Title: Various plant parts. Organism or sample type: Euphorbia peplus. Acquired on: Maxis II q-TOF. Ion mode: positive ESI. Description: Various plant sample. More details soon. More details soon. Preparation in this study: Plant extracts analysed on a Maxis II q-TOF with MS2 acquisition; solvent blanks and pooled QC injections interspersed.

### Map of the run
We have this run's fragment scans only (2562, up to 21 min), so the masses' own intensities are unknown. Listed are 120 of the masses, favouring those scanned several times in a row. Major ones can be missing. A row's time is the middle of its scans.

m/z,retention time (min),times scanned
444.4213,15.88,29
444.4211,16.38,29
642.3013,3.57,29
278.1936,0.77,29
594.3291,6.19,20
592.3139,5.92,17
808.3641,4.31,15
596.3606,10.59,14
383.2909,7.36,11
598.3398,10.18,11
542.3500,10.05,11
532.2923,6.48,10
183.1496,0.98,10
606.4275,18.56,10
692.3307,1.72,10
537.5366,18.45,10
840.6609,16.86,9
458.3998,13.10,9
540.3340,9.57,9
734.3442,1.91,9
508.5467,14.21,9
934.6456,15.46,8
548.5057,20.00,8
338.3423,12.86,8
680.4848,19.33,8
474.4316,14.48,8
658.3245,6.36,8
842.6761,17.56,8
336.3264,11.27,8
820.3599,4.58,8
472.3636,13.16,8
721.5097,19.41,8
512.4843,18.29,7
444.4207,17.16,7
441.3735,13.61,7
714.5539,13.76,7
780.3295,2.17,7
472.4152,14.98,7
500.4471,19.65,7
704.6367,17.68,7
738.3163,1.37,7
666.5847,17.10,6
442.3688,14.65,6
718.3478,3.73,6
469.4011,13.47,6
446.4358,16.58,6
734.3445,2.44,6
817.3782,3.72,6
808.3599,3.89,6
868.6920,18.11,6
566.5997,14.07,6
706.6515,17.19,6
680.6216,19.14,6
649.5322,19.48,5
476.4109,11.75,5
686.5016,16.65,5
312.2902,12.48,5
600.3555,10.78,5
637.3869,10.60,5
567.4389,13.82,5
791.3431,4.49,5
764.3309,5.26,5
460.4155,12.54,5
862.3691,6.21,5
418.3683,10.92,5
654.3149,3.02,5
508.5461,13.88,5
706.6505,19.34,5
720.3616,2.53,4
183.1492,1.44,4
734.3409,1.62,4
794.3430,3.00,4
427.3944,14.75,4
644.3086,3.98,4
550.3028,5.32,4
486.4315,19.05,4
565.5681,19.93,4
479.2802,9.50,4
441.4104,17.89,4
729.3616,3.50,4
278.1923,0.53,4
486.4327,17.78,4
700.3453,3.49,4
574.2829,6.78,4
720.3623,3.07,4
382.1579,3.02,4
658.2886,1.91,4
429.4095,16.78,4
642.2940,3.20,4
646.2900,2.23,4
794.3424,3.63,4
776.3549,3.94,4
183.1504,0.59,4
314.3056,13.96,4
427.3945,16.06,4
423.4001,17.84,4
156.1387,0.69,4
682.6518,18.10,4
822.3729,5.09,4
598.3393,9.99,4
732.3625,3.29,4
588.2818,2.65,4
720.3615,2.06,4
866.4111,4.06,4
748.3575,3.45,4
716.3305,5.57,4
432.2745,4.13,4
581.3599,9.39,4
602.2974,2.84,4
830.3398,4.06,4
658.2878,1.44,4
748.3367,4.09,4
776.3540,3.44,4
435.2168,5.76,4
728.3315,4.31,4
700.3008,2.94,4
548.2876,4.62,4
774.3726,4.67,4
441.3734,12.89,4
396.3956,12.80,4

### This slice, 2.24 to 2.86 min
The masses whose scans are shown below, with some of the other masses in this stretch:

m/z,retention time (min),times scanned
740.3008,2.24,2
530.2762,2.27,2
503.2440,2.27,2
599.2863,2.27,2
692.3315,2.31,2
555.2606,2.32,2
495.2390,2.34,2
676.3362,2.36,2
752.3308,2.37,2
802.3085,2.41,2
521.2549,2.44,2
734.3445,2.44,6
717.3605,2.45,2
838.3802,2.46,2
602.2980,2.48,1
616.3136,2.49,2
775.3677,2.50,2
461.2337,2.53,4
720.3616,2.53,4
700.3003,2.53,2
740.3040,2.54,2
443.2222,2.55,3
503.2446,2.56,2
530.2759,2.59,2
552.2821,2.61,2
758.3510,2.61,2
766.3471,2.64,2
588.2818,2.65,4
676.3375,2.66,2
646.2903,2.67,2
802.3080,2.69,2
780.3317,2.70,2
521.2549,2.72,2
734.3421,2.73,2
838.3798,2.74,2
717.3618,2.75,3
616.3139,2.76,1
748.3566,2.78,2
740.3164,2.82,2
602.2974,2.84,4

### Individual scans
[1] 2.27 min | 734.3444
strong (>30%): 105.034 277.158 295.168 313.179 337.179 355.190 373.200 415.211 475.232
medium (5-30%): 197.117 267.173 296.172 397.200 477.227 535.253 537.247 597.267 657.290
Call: Ion C37H52NO14+, likely [M+NH4]+ of C37H48O14; structure open. (p = 1.00).
Peak formulas, by exact mass: m/z 105.034 C7H5O+; m/z 197.117 C11H17O3+; m/z 267.173 C19H23O+; m/z 277.158 C20H21O+; m/z 295.168 C20H23O2+; m/z 313.179 C20H25O3+; m/z 337.179 C22H25O3+; m/z 355.190 C22H27O4+; m/z 373.200 C22H29O5+; m/z 397.200 C24H29O5+; m/z 415.211 C24H31O6+; m/z 535.253 C28H39O10+; m/z 597.267 C33H41O10+; m/z 657.290 C35H45O12+ (loss of C2H7NO2)

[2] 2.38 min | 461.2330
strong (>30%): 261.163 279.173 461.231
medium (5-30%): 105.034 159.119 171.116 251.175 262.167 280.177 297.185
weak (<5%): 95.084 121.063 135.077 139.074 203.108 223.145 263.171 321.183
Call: Best ion formula, uncertain: C29H33O5+. (p = 0.81). Class: Prenol lipids.
Peak formulas, by exact mass: m/z 105.034 C7H5O+; m/z 171.116 C13H15+; m/z 223.145 C17H19+; m/z 261.163 C20H21+; m/z 279.173 C20H23O+; m/z 297.185 C20H25O2+; m/z 321.183 C22H25O2+; m/z 461.231 precursor

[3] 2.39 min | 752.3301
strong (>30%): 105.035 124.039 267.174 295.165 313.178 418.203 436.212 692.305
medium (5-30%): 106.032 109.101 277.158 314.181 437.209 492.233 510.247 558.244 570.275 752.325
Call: Losses from the precursor: C2H4O2 to 692.305. Ranked ion formulas (unconfirmed): C40H50NO13+, score 0.09. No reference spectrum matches.

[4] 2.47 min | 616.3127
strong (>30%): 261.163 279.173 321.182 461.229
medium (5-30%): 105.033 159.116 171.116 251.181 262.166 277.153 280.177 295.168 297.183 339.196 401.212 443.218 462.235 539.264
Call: Ranked ion formulas (unconfirmed): C33H46NO10+, score 0.16. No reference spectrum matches.

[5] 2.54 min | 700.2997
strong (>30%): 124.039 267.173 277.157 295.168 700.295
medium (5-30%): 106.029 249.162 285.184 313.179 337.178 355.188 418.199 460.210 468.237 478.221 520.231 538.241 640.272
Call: Best ion formula, uncertain: C36H46NO13+. (p = 0.82).
Peak formulas, by exact mass: m/z 106.029 C6H4NO+; m/z 124.039 C6H6NO2+; m/z 249.162 C19H21+; m/z 267.173 C19H23O+; m/z 277.157 C20H21O+; m/z 285.184 C19H25O2+; m/z 295.168 C20H23O2+; m/z 313.179 C20H25O3+; m/z 337.178 C22H25O3+; m/z 355.188 C22H27O4+; m/z 418.199 C26H28NO4+; m/z 460.210 C28H30NO5+; m/z 468.237 C27H34NO6+; m/z 520.231 C30H34NO7+; m/z 538.241 C30H36NO8+; m/z 640.272 C34H42NO11+ (loss of C2H4O2); m/z 700.295 precursor

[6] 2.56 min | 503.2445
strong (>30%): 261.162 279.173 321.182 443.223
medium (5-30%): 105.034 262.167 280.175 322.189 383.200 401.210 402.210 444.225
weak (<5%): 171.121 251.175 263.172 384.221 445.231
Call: Best ion formula, uncertain: C29H36NaO6+. This ion alone may not settle the call. (p = 0.51).
Peak formulas, by exact mass: m/z 105.034 C7H5O+

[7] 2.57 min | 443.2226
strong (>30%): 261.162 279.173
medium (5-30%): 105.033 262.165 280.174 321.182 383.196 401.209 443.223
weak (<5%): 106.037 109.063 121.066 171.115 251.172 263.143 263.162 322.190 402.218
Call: Best ion formula, uncertain: C29H31O4+. This ion alone may not settle the call. (p = 0.74).
Peak formulas, by exact mass: m/z 105.033 C7H5O+; m/z 171.115 C13H15+; m/z 261.162 C20H21+; m/z 279.173 C20H23O+; m/z 321.182 C22H25O2+; m/z 383.196 C27H27O2+ (loss of C2H4O2); m/z 401.209 C27H29O3+ (loss of C2H2O); m/z 443.223 precursor

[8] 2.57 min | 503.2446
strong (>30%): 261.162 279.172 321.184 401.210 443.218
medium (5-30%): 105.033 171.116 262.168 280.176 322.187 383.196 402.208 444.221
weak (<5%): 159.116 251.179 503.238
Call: Best ion formula, uncertain: C29H36NaO6+. This ion alone may not settle the call. (p = 0.53).
Peak formulas, by exact mass: m/z 105.033 C7H5O+; m/z 171.116 C13H15+; m/z 443.218 C27H32NaO4+ (loss of C2H4O2); m/z 503.238 precursor

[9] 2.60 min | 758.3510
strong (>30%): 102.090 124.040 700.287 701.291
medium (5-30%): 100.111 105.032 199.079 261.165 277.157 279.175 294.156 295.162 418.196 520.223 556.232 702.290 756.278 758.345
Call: By mass alone: 100.111 C6H14N+. Ranked ion formulas (unconfirmed): C43H52NO11+, score 0.08. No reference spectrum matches.

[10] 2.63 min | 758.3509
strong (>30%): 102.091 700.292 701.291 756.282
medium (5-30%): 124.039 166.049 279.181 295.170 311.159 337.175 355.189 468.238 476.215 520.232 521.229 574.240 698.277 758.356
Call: Ranked ion formulas (unconfirmed): C43H52NO11+, score 0.11. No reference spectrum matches.

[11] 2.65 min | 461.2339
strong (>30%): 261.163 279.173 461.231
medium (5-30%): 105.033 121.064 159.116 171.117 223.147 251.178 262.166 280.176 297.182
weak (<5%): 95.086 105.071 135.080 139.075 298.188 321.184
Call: Best ion formula, uncertain: C29H33O5+. (p = 0.81). Class: Prenol lipids.
Peak formulas, by exact mass: m/z 95.086 C7H11+; m/z 105.033 C7H5O+; m/z 121.064 C8H9O+; m/z 159.116 C12H15+; m/z 171.117 C13H15+; m/z 223.147 C17H19+; m/z 251.178 C19H23+; m/z 261.163 C20H21+; m/z 279.173 C20H23O+; m/z 297.182 C20H25O2+; m/z 321.184 C22H25O2+; m/z 461.231 precursor

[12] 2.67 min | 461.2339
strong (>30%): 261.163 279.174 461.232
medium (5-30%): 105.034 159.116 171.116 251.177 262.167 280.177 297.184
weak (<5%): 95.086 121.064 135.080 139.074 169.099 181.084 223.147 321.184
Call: Best ion formula, uncertain: C29H33O5+. (p = 0.81). Class: Prenol lipids.
Peak formulas, by exact mass: m/z 105.034 C7H5O+; m/z 121.064 C8H9O+; m/z 159.116 C12H15+; m/z 171.116 C13H15+; m/z 223.147 C17H19+; m/z 251.177 C19H23+; m/z 261.163 C20H21+; m/z 279.174 C20H23O+; m/z 297.184 C20H25O2+; m/z 321.184 C22H25O2+; m/z 461.232 precursor

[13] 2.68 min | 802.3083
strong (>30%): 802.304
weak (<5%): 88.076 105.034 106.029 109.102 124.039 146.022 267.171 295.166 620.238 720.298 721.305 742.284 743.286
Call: Best ion formula, uncertain: C41H49NNaO14+. (p = 0.67).
Peak formulas, by exact mass: m/z 88.076 C4H10NO+; m/z 105.034 C7H5O+; m/z 106.029 C6H4NO+; m/z 109.102 C8H13+; m/z 124.039 C6H6NO2+; m/z 802.304 precursor
Chance of each structure for C41H49NO14 [M+Na]+: Jatrophane 5, C=C1C(OC(C)=O)C(O)C(OC(=O)c2cccnc2)C(C)(C)C=CC(C)C(OC(C)=O)C2(O)CC(C)(OC(C)=O)C(OC(=O)c3ccccc3)C2C1OC(C)=O 0.12; not listed 0.88

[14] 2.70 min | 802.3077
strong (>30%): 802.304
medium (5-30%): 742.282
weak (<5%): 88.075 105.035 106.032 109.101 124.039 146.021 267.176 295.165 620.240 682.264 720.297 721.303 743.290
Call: Best ion formula, uncertain: C41H49NNaO14+. (p = 0.67).
Peak formulas, by exact mass: m/z 88.075 C4H10NO+; m/z 105.035 C7H5O+; m/z 109.101 C8H13+; m/z 124.039 C6H6NO2+; m/z 146.021 C6H5NNaO2+; m/z 267.176 C19H23O+; m/z 295.165 C18H24NaO2+; m/z 742.282 C39H45NNaO12+ (loss of C2H4O2); m/z 802.304 precursor
Chance of each structure for C41H49NO14 [M+Na]+: Jatrophane 5, C=C1C(OC(C)=O)C(O)C(OC(=O)c2cccnc2)C(C)(C)C=CC(C)C(OC(C)=O)C2(O)CC(C)(OC(C)=O)C(OC(=O)c3ccccc3)C2C1OC(C)=O 0.12; not listed 0.88

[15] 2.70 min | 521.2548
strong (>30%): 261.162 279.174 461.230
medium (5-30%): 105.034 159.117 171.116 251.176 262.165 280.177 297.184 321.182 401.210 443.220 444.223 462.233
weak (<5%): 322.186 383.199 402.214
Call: Best ion formula, uncertain: C31H37O7+. (p = 0.77).
Peak formulas, by exact mass: m/z 105.034 C7H5O+; m/z 159.117 C12H15+; m/z 171.116 C13H15+; m/z 261.162 C20H21+; m/z 279.174 C20H23O+; m/z 297.184 C20H25O2+; m/z 321.182 C22H25O2+; m/z 401.210 C27H29O3+; m/z 443.220 C29H31O4+ (loss of C2H6O3); m/z 461.230 C29H33O5+ (loss of C2H4O2)

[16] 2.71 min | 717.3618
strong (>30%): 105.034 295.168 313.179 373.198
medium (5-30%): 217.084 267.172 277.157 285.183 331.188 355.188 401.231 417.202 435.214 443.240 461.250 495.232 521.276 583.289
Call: Best ion formula, uncertain: C37H53N2O12+. This ion alone may not settle the call. (p = 0.77).
Peak formulas, by exact mass: m/z 105.034 C7H5O+; m/z 217.084 C13H13O3+; m/z 295.168 C20H23O2+; m/z 313.179 C20H25O3+

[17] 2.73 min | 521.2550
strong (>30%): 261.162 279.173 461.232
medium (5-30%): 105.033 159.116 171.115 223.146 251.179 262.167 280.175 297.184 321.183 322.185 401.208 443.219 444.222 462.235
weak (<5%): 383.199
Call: Best ion formula, uncertain: C31H37O7+. (p = 0.77).
Peak formulas, by exact mass: m/z 105.033 C7H5O+; m/z 159.116 C12H15+; m/z 171.115 C13H15+; m/z 223.146 C17H19+; m/z 251.179 C19H23+; m/z 261.162 C20H21+; m/z 279.173 C20H23O+; m/z 297.184 C20H25O2+; m/z 321.183 C22H25O2+; m/z 383.199 C27H27O2+; m/z 401.208 C27H29O3+; m/z 443.219 C29H31O4+ (loss of C2H6O3); m/z 461.232 C29H33O5+ (loss of C2H4O2)

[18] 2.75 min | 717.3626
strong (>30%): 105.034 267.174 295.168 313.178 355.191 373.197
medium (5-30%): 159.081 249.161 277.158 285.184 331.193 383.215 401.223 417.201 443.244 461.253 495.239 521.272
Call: Ranked ion formulas (unconfirmed): C42H53O10+, score 0.27; C40H54NaO10+, score 0.10. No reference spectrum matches.

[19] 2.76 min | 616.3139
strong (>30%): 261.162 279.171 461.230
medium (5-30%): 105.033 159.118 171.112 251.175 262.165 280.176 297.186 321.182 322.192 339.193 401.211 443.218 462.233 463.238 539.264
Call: Best ion formula, uncertain: C33H46NO10+. A better scan would help confirm this. (p = 0.88).
Peak formulas, by exact mass: m/z 105.033 C7H5O+; m/z 159.118 C12H15+; m/z 261.162 C20H21+; m/z 279.171 C20H23O+; m/z 297.186 C20H25O2+; m/z 321.182 C22H25O2+; m/z 339.193 C22H27O3+; m/z 539.264 C31H39O8+ (loss of C2H7NO2)

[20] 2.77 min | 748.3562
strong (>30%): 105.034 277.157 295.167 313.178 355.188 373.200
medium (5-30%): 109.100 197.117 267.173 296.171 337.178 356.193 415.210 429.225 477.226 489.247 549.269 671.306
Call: Ion C38H54NO14+, likely [M+NH4]+ of C38H50O14; structure open. (p = 0.89).
Peak formulas, by exact mass: m/z 105.034 C7H5O+; m/z 109.100 C8H13+; m/z 197.117 C11H17O3+; m/z 267.173 C19H23O+; m/z 277.157 C20H21O+; m/z 295.167 C20H23O2+; m/z 313.178 C20H25O3+; m/z 337.178 C22H25O3+; m/z 355.188 C22H27O4+; m/z 373.200 C22H29O5+; m/z 415.210 C24H31O6+; m/z 429.225 C25H33O6+; m/z 549.269 C29H41O10+; m/z 671.306 C36H47O12+ (loss of C2H7NO2)

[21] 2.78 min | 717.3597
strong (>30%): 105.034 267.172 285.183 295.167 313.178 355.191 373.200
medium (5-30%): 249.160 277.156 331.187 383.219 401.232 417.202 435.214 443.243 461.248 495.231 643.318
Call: Ranked ion formulas (unconfirmed): C42H53O10+, score 0.14. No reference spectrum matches.

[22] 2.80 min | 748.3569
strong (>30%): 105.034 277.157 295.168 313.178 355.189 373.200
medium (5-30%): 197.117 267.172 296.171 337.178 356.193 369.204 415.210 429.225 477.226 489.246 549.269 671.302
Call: Ion C38H54NO14+, likely [M+NH4]+ of C38H50O14; structure open. (p = 0.89).
Peak formulas, by exact mass: m/z 105.034 C7H5O+; m/z 197.117 C11H17O3+; m/z 267.172 C19H23O+; m/z 277.157 C20H21O+; m/z 295.168 C20H23O2+; m/z 313.178 C20H25O3+; m/z 337.178 C22H25O3+; m/z 355.189 C22H27O4+; m/z 369.204 C23H29O4+; m/z 373.200 C22H29O5+; m/z 415.210 C24H31O6+; m/z 429.225 C25H33O6+; m/z 489.246 C27H37O8+; m/z 549.269 C29H41O10+; m/z 671.302 C36H47O12+ (loss of C2H7NO2)

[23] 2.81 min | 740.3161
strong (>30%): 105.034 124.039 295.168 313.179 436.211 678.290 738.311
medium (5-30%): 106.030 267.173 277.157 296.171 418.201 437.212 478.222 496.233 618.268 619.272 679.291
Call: Best ion formula, uncertain: C39H48NO13+. The selected precursor is its M+2 isotope peak. (p = 0.58)

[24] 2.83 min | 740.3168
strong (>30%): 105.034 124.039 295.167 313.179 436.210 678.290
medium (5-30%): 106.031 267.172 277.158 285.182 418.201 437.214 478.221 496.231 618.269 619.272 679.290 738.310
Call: Best ion formula, uncertain: C39H48NO13+. The selected precursor is its M+2 isotope peak. (p = 0.66)

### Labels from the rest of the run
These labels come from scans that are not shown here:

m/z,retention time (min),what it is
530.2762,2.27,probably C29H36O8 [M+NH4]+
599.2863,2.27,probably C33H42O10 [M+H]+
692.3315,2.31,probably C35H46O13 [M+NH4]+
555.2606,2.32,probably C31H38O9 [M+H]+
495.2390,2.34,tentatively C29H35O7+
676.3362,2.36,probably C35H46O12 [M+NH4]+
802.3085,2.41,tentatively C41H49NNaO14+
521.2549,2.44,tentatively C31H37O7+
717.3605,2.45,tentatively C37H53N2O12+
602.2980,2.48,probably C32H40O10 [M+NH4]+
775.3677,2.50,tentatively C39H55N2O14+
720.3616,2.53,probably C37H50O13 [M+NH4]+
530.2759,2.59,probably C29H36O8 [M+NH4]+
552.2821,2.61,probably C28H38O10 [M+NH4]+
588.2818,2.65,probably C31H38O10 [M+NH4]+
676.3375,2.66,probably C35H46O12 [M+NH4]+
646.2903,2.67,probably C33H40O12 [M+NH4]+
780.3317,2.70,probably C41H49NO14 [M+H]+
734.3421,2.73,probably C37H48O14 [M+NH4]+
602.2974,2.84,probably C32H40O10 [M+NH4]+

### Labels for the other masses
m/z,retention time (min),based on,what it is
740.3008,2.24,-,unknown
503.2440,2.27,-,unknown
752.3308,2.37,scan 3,unknown
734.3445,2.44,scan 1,probably C37H48O14 [M+NH4]+
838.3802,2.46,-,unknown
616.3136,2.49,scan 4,unknown
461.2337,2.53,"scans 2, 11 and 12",tentatively C29H33O5+
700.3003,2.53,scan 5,tentatively C36H46NO13+
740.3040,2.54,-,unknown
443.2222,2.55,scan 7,tentatively C29H31O4+
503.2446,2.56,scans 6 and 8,tentatively C29H36NaO6+
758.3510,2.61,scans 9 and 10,unknown
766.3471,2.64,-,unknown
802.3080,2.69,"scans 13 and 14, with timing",probably [M+Na]+ of the molecule that gives 780.3317 (C41H49NO14)
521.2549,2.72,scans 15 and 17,tentatively C31H37O7+
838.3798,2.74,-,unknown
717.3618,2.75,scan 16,tentatively C37H53N2O12+
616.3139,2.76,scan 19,tentatively C33H46NO10+
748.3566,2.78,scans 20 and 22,probably C38H50O14 [M+NH4]+
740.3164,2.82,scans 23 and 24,perhaps an isotope peak of C39H48NO13+

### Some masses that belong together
- At 2.70 min, 2 masses probably come from one molecule, C41H49NO14: 780.3317 [M+H]+ and 802.3080 [M+Na]+.